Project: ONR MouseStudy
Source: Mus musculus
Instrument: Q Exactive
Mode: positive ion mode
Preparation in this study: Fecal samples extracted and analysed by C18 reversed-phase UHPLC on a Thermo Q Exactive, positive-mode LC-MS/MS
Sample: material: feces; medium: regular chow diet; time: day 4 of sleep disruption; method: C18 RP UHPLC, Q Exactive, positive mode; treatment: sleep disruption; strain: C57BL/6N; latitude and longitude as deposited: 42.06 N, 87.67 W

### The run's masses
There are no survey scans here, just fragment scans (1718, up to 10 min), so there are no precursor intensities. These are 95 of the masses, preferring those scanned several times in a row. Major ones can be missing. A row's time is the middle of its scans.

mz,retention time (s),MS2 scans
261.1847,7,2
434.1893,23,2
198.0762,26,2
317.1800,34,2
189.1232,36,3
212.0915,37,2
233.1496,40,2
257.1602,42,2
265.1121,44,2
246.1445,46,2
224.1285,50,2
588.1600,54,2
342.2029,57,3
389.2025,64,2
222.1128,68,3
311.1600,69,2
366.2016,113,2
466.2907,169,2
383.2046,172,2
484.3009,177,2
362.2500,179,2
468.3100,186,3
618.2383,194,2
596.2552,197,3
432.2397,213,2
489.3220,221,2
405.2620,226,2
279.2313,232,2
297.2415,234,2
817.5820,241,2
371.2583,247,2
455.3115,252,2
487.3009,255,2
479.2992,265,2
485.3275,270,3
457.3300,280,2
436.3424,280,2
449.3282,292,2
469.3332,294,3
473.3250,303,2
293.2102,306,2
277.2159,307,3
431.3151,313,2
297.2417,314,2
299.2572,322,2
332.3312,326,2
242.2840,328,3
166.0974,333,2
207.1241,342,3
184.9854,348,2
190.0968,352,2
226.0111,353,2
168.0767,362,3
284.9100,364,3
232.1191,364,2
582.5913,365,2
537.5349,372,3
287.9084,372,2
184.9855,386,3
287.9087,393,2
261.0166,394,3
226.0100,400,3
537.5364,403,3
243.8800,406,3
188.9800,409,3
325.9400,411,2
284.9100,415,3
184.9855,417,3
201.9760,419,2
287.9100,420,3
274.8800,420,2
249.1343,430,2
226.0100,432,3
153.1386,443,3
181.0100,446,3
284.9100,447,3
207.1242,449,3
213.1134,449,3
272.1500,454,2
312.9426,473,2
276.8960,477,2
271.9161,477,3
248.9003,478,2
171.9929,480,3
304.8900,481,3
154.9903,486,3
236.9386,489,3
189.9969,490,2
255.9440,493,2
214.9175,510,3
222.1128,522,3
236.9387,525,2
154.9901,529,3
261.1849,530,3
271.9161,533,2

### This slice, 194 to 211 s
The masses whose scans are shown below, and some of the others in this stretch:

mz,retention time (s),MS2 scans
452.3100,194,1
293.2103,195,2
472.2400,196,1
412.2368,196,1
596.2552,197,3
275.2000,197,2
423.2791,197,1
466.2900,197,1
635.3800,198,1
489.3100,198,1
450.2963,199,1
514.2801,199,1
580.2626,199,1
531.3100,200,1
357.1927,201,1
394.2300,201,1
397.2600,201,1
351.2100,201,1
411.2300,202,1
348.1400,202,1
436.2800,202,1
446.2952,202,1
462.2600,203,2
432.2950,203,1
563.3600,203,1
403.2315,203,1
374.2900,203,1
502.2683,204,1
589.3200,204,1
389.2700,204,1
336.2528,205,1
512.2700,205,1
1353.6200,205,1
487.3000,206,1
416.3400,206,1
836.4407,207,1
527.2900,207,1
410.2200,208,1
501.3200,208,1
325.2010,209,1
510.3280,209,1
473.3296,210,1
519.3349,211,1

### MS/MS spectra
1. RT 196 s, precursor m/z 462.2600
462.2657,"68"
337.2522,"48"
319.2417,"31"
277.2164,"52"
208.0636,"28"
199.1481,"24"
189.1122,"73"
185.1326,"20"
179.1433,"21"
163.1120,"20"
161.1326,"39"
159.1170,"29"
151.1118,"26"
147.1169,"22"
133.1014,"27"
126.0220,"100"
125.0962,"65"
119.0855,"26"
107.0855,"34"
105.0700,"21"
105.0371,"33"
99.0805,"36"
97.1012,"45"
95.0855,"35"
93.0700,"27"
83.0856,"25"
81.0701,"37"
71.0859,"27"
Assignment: Candidate ion formulas, none certain: C20H42NNaO7P+ 0.19; C24H36N3O6+ 0.13. By mass alone: 161.1326 C12H17+, 159.1170 C12H15+, 147.1169 C11H15+, 133.1014 C10H13+, 119.0855 C9H11+, 107.0855 C8H11+, 105.0700 C8H9+, 97.1012 C7H13+, 95.0855 C7H11+, 93.0700 C7H9+, 83.0856 C6H11+, 81.0701 C6H9+, 71.0859 C5H11+.

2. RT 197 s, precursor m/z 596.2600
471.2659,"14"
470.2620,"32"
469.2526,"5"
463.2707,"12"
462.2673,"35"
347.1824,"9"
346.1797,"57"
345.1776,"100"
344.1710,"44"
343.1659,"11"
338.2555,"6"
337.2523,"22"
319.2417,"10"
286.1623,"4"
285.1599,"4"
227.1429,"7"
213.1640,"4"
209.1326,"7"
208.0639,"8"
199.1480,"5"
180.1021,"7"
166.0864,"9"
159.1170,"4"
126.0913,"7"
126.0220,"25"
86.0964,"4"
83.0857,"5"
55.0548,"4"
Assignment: Ion formula probably C26H46NO10S2+. Confidence 0.52.
Candidates for C26H45NO10S2 [M+H]+, with the chance of each:
3-Sulfocholyltaurine, CC(CCC(=O)NCCS(=O)(=O)O)C1CCC2C3C(O)CC4CC(OS(=O)(=O)O)CCC4(C)C3CC(O)C12C 35%
not listed 65%
Peak formulas, by exact mass:
462.2673: C22H40NO9+
345.1776: C13H29O10+
337.2523: C24H33O+
319.2417: C24H31+
286.1623: C18H24NS+
227.1429: C16H19O+
213.1640: C16H21+
209.1326: C16H17+
208.0639: C7H14NO4S+
199.1480: C15H19+
180.1021: C10H14NO2+
166.0864: C9H12NO2+
159.1170: C12H15+
126.0913: C7H12NO+
126.0220: C2H8NO3S+
83.0857: C6H11+

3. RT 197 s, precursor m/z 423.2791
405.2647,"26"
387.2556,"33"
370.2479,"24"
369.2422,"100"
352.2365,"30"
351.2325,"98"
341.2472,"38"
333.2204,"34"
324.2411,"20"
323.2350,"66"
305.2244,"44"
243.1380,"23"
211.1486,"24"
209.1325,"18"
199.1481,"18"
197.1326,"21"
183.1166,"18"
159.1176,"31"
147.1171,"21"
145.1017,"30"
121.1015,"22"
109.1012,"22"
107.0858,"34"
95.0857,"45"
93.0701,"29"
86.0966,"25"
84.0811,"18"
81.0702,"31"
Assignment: Candidate ion formulas, none certain: C22H39N4O2S+ 0.10. By mass alone: 159.1176 C12H15+, 147.1171 C11H15+, 145.1017 C11H13+, 109.1012 C8H13+, 107.0858 C8H11+, 95.0857 C7H11+, 93.0701 C7H9+, 86.0966 C5H12N+, 84.0811 C5H10N+, 81.0702 C6H9+. Possible markers: 86.0966 (leucine or isoleucine immonium), 84.0811 (lysine or pipecolate immonium).

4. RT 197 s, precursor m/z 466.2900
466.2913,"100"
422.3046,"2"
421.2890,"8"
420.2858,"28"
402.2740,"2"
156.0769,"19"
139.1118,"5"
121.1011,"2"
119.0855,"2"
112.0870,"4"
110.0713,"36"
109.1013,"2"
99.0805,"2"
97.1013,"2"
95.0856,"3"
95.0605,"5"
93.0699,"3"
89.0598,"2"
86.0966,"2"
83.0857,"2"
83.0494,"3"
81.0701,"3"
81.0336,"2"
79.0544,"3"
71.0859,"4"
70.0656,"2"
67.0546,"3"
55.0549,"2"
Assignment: Ion formula probably C24H40N3O6+. Confidence 0.64.
Peak formulas, by exact mass:
466.2913: C24H40N3O6+ (precursor)
420.2858: C23H38N3O4+ loss of CH2O2
402.2740: C23H36N3O3+ loss of CH2O2 + H2O
156.0769: C6H10N3O2+
139.1118: C9H15O+
119.0855: C9H11+
112.0870: C5H10N3+
110.0713: C5H8N3+
109.1013: C8H13+
99.0805: C6H11O+
97.1013: C7H13+
95.0856: C7H11+
95.0605: C5H7N2+
93.0699: C7H9+
86.0966: C5H12N+
83.0857: C6H11+
83.0494: C5H7O+
81.0701: C6H9+
81.0336: C5H5O+
79.0544: C6H7+
71.0859: C5H11+
70.0656: C4H8N+
67.0546: C5H7+
55.0549: C4H7+

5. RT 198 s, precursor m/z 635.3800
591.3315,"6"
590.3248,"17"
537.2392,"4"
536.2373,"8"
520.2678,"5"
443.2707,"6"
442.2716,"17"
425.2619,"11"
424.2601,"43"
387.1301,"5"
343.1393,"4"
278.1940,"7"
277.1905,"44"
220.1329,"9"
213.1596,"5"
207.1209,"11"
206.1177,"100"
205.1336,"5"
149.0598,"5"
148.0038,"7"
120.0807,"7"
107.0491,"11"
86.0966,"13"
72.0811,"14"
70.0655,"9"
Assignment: Neutral losses: C2H7N to 590.3248. By mass alone: 120.0807 C8H10N+, 86.0966 C5H12N+, 72.0811 C4H10N+, 70.0655 C4H8N+.

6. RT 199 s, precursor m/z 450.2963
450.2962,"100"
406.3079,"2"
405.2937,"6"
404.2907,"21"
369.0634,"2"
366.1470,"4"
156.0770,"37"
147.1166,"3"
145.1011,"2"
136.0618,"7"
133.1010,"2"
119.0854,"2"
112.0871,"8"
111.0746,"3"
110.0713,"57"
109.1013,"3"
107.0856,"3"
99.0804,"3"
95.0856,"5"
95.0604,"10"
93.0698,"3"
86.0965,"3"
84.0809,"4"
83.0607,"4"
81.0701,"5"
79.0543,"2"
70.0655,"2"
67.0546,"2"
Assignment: C24H40N3O5+; most likely C24H39N3O5 as [M+H]+. No structure assigned. Confidence 0.75.
Peak formulas, by exact mass:
450.2962: C24H40N3O5+ (precursor)
406.3079: C23H40N3O3+ loss of CO2
404.2907: C23H38N3O3+ loss of CH2O2
156.0770: C6H10N3O2+
147.1166: C11H15+
133.1010: C10H13+
119.0854: C9H11+
112.0871: C5H10N3+
110.0713: C5H8N3+
109.1013: C8H13+
107.0856: C8H11+
99.0804: C6H11O+
95.0856: C7H11+
95.0604: C5H7N2+
93.0698: C7H9+
86.0965: C5H12N+
84.0809: C5H10N+
83.0607: C4H7N2+
81.0701: C6H9+
79.0543: C6H7+
70.0655: C4H8N+
67.0546: C5H7+

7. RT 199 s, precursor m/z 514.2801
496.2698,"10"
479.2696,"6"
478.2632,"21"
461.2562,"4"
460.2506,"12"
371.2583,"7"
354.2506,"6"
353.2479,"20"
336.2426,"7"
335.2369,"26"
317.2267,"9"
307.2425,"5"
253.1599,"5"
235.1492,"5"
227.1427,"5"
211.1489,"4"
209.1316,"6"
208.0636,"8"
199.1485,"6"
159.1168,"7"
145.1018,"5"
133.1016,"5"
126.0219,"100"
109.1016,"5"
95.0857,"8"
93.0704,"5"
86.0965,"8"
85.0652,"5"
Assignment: Tentatively 7-oxo-taurodeoxycholate, CC(CCC(=O)NCCS(=O)(=O)O)C1CCC2C3C(=O)CC4CC(O)CCC4(C)C3CC(O)C12C (C26H43NO7S, [M+H]+). Confidence 0.52.
Candidates for C26H43NO7S [M+H]+, with the chance of each:
7-oxo-taurodeoxycholate, CC(CCC(=O)NCCS(=O)(=O)O)C1CCC2C3C(=O)CC4CC(O)CCC4(C)C3CC(O)C12C 52%
not listed 48%
Peak formulas, by exact mass:
496.2698: C26H42NO6S+ loss of H2O
478.2632: C26H40NO5S+ loss of 2 H2O
460.2506: C26H38NO4S+ loss of 3 H2O
371.2583: C24H35O3+
353.2479: C24H33O2+
335.2369: C24H31O+
317.2267: C24H29+
307.2425: C23H31+
253.1599: C18H21O+
235.1492: C18H19+
227.1427: C16H19O+
211.1489: C16H19+
209.1316: C16H17+
208.0636: C7H14NO4S+
199.1485: C15H19+
159.1168: C12H15+
145.1018: C11H13+
133.1016: C10H13+
126.0219: C2H8NO3S+
109.1016: C8H13+
95.0857: C7H11+
93.0704: C7H9+
86.0965: C5H12N+
85.0652: C5H9O+

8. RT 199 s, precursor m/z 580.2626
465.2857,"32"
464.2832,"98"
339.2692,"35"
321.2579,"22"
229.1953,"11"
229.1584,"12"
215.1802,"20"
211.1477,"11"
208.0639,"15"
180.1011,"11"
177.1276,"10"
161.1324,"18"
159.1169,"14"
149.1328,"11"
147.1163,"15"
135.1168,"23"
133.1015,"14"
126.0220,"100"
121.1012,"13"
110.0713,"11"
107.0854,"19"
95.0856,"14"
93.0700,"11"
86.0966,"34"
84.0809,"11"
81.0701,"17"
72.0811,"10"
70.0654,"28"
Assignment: [M+H]+ of C26H45NO9S2; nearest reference CC(CCC(=O)NCCS(=O)(=O)O)C1CCC2C3C(O)CC4CC(OS(=O)(=O)O)CCC4(C)C3CCC12C, or a close isomer. The isomer CC(CCC(=O)NCCS(=O)(=O)O)C1CCC2C3CCC4CC(OS(=O)(=O)O)CCC4(C)C3CC(O)C12C fits about as well.
Peak formulas, by exact mass:
464.2832: C22H42NO9+
339.2692: C24H35O+
321.2579: C24H33+
229.1953: C17H25+
229.1584: C16H21O+
215.1802: C16H23+
211.1477: C16H19+
208.0639: C7H14NO4S+
177.1276: C12H17O+
161.1324: C12H17+
159.1169: C12H15+
149.1328: C11H17+
147.1163: C11H15+
135.1168: C10H15+
133.1015: C10H13+
126.0220: C2H8NO3S+
107.0854: C8H11+

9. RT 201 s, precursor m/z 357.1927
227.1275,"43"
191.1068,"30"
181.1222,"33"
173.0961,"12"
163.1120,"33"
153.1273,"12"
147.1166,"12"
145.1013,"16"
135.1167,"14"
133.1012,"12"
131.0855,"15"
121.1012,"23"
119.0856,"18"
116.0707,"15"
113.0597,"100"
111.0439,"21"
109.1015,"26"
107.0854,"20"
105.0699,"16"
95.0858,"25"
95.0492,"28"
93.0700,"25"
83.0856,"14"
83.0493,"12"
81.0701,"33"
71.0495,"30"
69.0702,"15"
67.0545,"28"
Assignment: C18H29O7+; most likely C18H28O7 as [M+H]+. No structure assigned. This scan alone may not settle the call. Confidence 0.71.
Peak formulas, by exact mass:
227.1275: C12H19O4+
191.1068: C12H15O2+
181.1222: C11H17O2+
173.0961: C12H13O+
163.1120: C11H15O+
153.1273: C10H17O+
147.1166: C11H15+
145.1013: C11H13+
135.1167: C10H15+
133.1012: C10H13+
131.0855: C10H11+
119.0856: C9H11+
113.0597: C6H9O2+
111.0439: C6H7O2+
109.1015: C8H13+
107.0854: C8H11+
105.0699: C8H9+
95.0858: C7H11+
95.0492: C6H7O+
93.0700: C7H9+
83.0856: C6H11+
83.0493: C5H7O+
81.0701: C6H9+
71.0495: C4H7O+
69.0702: C5H9+
67.0545: C5H7+

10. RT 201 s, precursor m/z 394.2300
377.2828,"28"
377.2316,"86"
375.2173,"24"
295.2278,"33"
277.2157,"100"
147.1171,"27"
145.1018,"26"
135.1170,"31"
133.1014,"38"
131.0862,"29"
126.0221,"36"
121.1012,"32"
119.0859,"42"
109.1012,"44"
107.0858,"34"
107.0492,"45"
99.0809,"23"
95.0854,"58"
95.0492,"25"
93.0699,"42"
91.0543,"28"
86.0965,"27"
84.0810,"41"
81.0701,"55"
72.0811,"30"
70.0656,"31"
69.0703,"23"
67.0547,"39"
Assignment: By mass alone: 147.1171 C11H15+, 145.1018 C11H13+, 135.1170 C10H15+, 133.1014 C10H13+, 131.0862 C10H11+, 119.0859 C9H11+, 109.1012 C8H13+, 107.0858 C8H11+, 99.0809 C6H11O+, 95.0854 C7H11+, 93.0699 C7H9+, 91.0543 C7H7+, 86.0965 C5H12N+, 84.0810 C5H10N+, 81.0701 C6H9+, 72.0811 C4H10N+, 70.0656 C4H8N+, 69.0703 C5H9+, 67.0547 C5H7+. Possible markers: 91.0543 (benzyl or tropylium), 86.0965 (leucine or isoleucine immonium), 84.0810 (lysine or pipecolate immonium).

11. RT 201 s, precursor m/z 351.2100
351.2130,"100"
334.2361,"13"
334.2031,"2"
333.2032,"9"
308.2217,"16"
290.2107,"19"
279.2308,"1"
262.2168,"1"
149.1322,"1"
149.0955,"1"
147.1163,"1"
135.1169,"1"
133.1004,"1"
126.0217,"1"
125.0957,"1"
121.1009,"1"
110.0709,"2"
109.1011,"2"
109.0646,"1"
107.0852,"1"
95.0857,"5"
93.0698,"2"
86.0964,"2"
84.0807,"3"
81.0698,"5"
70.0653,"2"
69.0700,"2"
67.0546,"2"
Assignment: Reads as metal adduct ion. Confidence 0.56.

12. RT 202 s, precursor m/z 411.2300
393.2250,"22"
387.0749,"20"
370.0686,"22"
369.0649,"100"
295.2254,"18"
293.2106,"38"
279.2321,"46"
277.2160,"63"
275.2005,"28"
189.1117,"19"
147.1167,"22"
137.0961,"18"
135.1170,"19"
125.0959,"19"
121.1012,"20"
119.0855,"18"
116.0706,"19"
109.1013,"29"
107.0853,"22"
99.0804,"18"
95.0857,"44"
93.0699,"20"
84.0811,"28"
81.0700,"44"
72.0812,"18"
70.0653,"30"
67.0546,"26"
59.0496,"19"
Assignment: By mass alone: 147.1167 C11H15+, 135.1170 C10H15+, 119.0855 C9H11+, 116.0706 C5H10NO2+, 109.1013 C8H13+, 107.0853 C8H11+, 95.0857 C7H11+, 93.0699 C7H9+, 84.0811 C5H10N+, 81.0700 C6H9+, 72.0812 C4H10N+, 70.0653 C4H8N+, 67.0546 C5H7+, 59.0496 C3H7O+. Possible markers: 84.0811 (lysine or pipecolate immonium), 70.0653 (proline immonium).

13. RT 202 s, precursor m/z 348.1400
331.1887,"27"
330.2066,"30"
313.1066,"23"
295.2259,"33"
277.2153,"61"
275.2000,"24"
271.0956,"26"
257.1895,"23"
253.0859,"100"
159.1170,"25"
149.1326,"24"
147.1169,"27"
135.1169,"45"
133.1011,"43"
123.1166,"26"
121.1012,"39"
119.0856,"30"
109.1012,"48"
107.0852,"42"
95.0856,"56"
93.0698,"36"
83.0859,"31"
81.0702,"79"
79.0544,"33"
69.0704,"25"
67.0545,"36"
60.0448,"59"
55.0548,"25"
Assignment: By mass alone: 159.1170 C12H15+, 149.1326 C11H17+, 147.1169 C11H15+, 135.1169 C10H15+, 133.1011 C10H13+, 123.1166 C9H15+, 119.0856 C9H11+, 109.1012 C8H13+, 107.0852 C8H11+, 95.0856 C7H11+, 93.0698 C7H9+, 83.0859 C6H11+, 81.0702 C6H9+, 79.0544 C6H7+, 69.0704 C5H9+, 67.0545 C5H7+, 60.0448 C2H6NO+, 55.0548 C4H7+.

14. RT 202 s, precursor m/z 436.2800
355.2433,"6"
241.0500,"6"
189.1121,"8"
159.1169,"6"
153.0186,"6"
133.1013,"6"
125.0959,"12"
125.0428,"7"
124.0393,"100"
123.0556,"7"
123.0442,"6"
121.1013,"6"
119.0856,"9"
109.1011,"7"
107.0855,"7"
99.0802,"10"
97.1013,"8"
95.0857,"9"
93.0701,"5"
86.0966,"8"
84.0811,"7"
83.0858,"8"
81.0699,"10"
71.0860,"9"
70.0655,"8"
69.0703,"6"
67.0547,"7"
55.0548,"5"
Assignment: Candidate ion formulas, none certain: C23H38N3O5+ 0.25. By mass alone: 159.1169 C12H15+, 133.1013 C10H13+, 119.0856 C9H11+, 109.1011 C8H13+, 107.0855 C8H11+, 97.1013 C7H13+, 95.0857 C7H11+, 93.0701 C7H9+, 86.0966 C5H12N+, 84.0811 C5H10N+, 83.0858 C6H11+, 81.0699 C6H9+, 71.0860 C5H11+, 70.0655 C4H8N+, 69.0703 C5H9+, 67.0547 C5H7+, 55.0548 C4H7+.

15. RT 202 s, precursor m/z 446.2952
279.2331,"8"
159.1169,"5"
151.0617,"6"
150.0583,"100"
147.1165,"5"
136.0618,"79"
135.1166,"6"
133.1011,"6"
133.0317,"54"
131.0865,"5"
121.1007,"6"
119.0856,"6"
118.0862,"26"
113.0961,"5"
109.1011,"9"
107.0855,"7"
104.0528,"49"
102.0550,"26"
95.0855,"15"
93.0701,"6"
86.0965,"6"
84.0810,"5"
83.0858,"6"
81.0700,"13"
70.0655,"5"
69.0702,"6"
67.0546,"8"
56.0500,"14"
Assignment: C23H44NO5S+; most likely C23H43NO5S as [M+H]+. No structure assigned. Confidence 0.91. Class: Carboxylic acids and derivatives.
Peak formulas, by exact mass:
279.2331: C18H31O2+
159.1169: C12H15+
150.0583: C5H12NO2S+
147.1165: C11H15+
135.1166: C10H15+
133.1011: C10H13+
133.0317: C5H9O2S+
131.0865: C10H11+
119.0856: C9H11+
118.0862: C5H12NO2+
113.0961: C7H13O+
109.1011: C8H13+
107.0855: C8H11+
104.0528: C4H10NS+
102.0550: C4H8NO2+
95.0855: C7H11+
93.0701: C7H9+
86.0965: C5H12N+
84.0810: C5H10N+
83.0858: C6H11+
81.0700: C6H9+
70.0655: C4H8N+
69.0702: C5H9+
67.0546: C5H7+
56.0500: C3H6N+

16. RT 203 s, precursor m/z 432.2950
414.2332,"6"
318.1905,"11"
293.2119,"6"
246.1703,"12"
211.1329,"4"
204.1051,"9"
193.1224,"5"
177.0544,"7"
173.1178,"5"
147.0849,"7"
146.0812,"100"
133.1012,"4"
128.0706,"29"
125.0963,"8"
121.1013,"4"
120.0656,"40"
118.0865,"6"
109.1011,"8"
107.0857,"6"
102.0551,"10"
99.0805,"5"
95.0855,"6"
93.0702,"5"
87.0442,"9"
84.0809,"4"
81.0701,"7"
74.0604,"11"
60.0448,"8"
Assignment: Candidate ion formulas, none certain: C22H42NO7+ 0.46. By mass alone: 146.0812 C6H12NO3+, 120.0656 C4H10NO3+, 118.0865 C5H12NO2+, 109.1011 C8H13+, 107.0857 C8H11+, 102.0551 C4H8NO2+, 95.0855 C7H11+, 87.0442 C4H7O2+, 81.0701 C6H9+, 74.0604 C3H8NO+, 60.0448 C2H6NO+.

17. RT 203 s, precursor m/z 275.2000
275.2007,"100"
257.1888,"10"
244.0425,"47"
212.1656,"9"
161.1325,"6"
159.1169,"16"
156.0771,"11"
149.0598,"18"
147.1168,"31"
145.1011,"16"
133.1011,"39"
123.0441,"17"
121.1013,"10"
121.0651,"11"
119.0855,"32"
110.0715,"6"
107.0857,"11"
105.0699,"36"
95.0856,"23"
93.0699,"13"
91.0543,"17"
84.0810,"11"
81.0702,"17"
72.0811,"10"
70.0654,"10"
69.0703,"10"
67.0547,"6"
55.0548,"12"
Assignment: Neutral losses: H2O to 257.1888. By mass alone: 161.1325 C12H17+, 159.1169 C12H15+, 147.1168 C11H15+, 145.1011 C11H13+, 133.1011 C10H13+, 119.0855 C9H11+, 107.0857 C8H11+, 105.0699 C8H9+, 95.0856 C7H11+, 93.0699 C7H9+, 91.0543 C7H7+, 84.0810 C5H10N+, 81.0702 C6H9+, 72.0811 C4H10N+, 70.0654 C4H8N+, 69.0703 C5H9+, 67.0547 C5H7+, 55.0548 C4H7+. Possible markers: 91.0543 (benzyl or tropylium), 84.0810 (lysine or pipecolate immonium), 70.0654 (proline immonium).

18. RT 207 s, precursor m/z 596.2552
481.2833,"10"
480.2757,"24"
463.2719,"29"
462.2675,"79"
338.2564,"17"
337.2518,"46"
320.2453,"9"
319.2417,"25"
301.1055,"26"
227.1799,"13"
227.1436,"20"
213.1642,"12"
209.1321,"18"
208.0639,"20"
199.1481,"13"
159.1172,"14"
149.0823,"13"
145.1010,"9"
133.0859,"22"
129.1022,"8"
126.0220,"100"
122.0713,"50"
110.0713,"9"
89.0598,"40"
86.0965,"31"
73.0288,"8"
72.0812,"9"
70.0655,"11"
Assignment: [M+H]+ of C26H45NO10S2; a weak lead is 3-Sulfocholyltaurine, CC(CCC(=O)NCCS(=O)(=O)O)C1CCC2C3C(O)CC4CC(OS(=O)(=O)O)CCC4(C)C3CC(O)C12C or something close to it. Confidence 0.51. Class: Steroids and steroid derivatives. This scan alone may not settle the call.
Candidates for C26H45NO10S2 [M+H]+, with the chance of each:
3-Sulfocholyltaurine, CC(CCC(=O)NCCS(=O)(=O)O)C1CCC2C3C(O)CC4CC(OS(=O)(=O)O)CCC4(C)C3CC(O)C12C 25%
CC(CCC(=O)NCCS(=O)(=O)O)C1CCC2C3C(OS(=O)(=O)O)CC4CC(O)CCC4(C)C3CC(O)C12C 10%
CC(CCC(=O)NCCS(=O)(=O)O)C1CCC2C3C(OS(=O)(=O)O)C(O)C4CC(O)CCC4(C)C3CCC12C 3%
not listed 62%
Peak formulas, by exact mass:
481.2833: C23H45O8S+
462.2675: C22H40NO9+
337.2518: C24H33O+
319.2417: C24H31+
227.1799: C17H23+
227.1436: C16H19O+
213.1642: C16H21+
209.1321: C16H17+
208.0639: C7H14NO4S+
199.1481: C15H19+
159.1172: C12H15+
145.1010: C11H13+
133.0859: C6H13O3+
126.0220: C2H8NO3S+
89.0598: C4H9O2+
86.0965: C5H12N+
73.0288: C3H5O2+
72.0812: C4H10N+
70.0655: C4H8N+

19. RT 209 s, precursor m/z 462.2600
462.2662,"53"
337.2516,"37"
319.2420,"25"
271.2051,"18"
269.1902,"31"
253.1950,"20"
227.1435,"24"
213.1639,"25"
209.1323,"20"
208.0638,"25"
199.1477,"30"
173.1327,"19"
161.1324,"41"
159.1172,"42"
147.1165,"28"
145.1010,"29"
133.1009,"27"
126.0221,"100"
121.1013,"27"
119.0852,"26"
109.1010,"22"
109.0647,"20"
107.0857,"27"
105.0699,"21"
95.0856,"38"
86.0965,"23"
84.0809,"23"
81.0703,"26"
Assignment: Candidate ion formulas, none certain: C24H36N3O6+ 0.15; C22H41NO7P+ 0.14. By mass alone: 173.1327 C13H17+, 161.1324 C12H17+, 159.1172 C12H15+, 147.1165 C11H15+, 145.1010 C11H13+, 133.1009 C10H13+, 119.0852 C9H11+, 109.1010 C8H13+, 107.0857 C8H11+, 105.0699 C8H9+, 95.0856 C7H11+, 86.0965 C5H12N+, 84.0809 C5H10N+, 81.0703 C6H9+. Possible markers: 86.0965 (leucine or isoleucine immonium), 84.0809 (lysine or pipecolate immonium).

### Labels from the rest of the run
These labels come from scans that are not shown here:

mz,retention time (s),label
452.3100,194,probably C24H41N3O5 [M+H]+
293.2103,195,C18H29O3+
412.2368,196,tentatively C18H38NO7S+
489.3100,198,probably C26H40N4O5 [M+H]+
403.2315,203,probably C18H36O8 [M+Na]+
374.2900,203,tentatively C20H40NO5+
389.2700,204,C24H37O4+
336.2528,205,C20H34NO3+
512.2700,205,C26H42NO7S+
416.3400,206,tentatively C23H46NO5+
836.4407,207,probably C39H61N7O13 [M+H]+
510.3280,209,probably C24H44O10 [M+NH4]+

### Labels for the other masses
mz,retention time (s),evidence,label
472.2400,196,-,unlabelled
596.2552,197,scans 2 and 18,"tentatively 3-Sulfocholyltaurine or an isomer, C26H45NO10S2 [M+H]+"
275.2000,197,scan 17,unlabelled
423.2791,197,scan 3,unlabelled
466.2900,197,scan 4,tentatively C24H40N3O6+
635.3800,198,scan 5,unlabelled
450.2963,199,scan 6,probably C24H39N3O5 [M+H]+
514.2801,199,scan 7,"tentatively 7-oxo-taurodeoxycholate, C26H43NO7S [M+H]+"
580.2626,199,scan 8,"tentatively CC(CCC(=O)NCCS(=O)(=O)O)C1CCC2C3C(O)CC4CC(OS(=O)(=O)O)CCC4(C)C3CCC12C or an isomer, C26H45NO9S2 [M+H]+"
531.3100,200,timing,probably [M+NH4]+ of the molecule that gives 514.2801 (tentatively 7-oxo-taurodeoxycholate)
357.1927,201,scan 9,probably C18H28O7 [M+H]+
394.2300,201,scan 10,unlabelled
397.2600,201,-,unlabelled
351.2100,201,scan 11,probably a metal adduct ion
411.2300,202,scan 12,unlabelled
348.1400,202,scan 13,unlabelled
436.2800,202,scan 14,unlabelled
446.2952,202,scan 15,probably C23H43NO5S [M+H]+
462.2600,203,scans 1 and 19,unlabelled
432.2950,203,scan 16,unlabelled
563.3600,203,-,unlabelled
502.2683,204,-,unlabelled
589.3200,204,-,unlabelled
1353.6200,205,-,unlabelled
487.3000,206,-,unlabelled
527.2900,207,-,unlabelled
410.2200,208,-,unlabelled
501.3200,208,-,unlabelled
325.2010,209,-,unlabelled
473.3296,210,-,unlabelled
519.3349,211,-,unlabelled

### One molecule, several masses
- At 199 s, 2 masses probably come from one molecule, tentatively 7-oxo-taurodeoxycholate (C26H43NO7S): 514.2801 [M+H]+ and 531.3100 [M+NH4]+.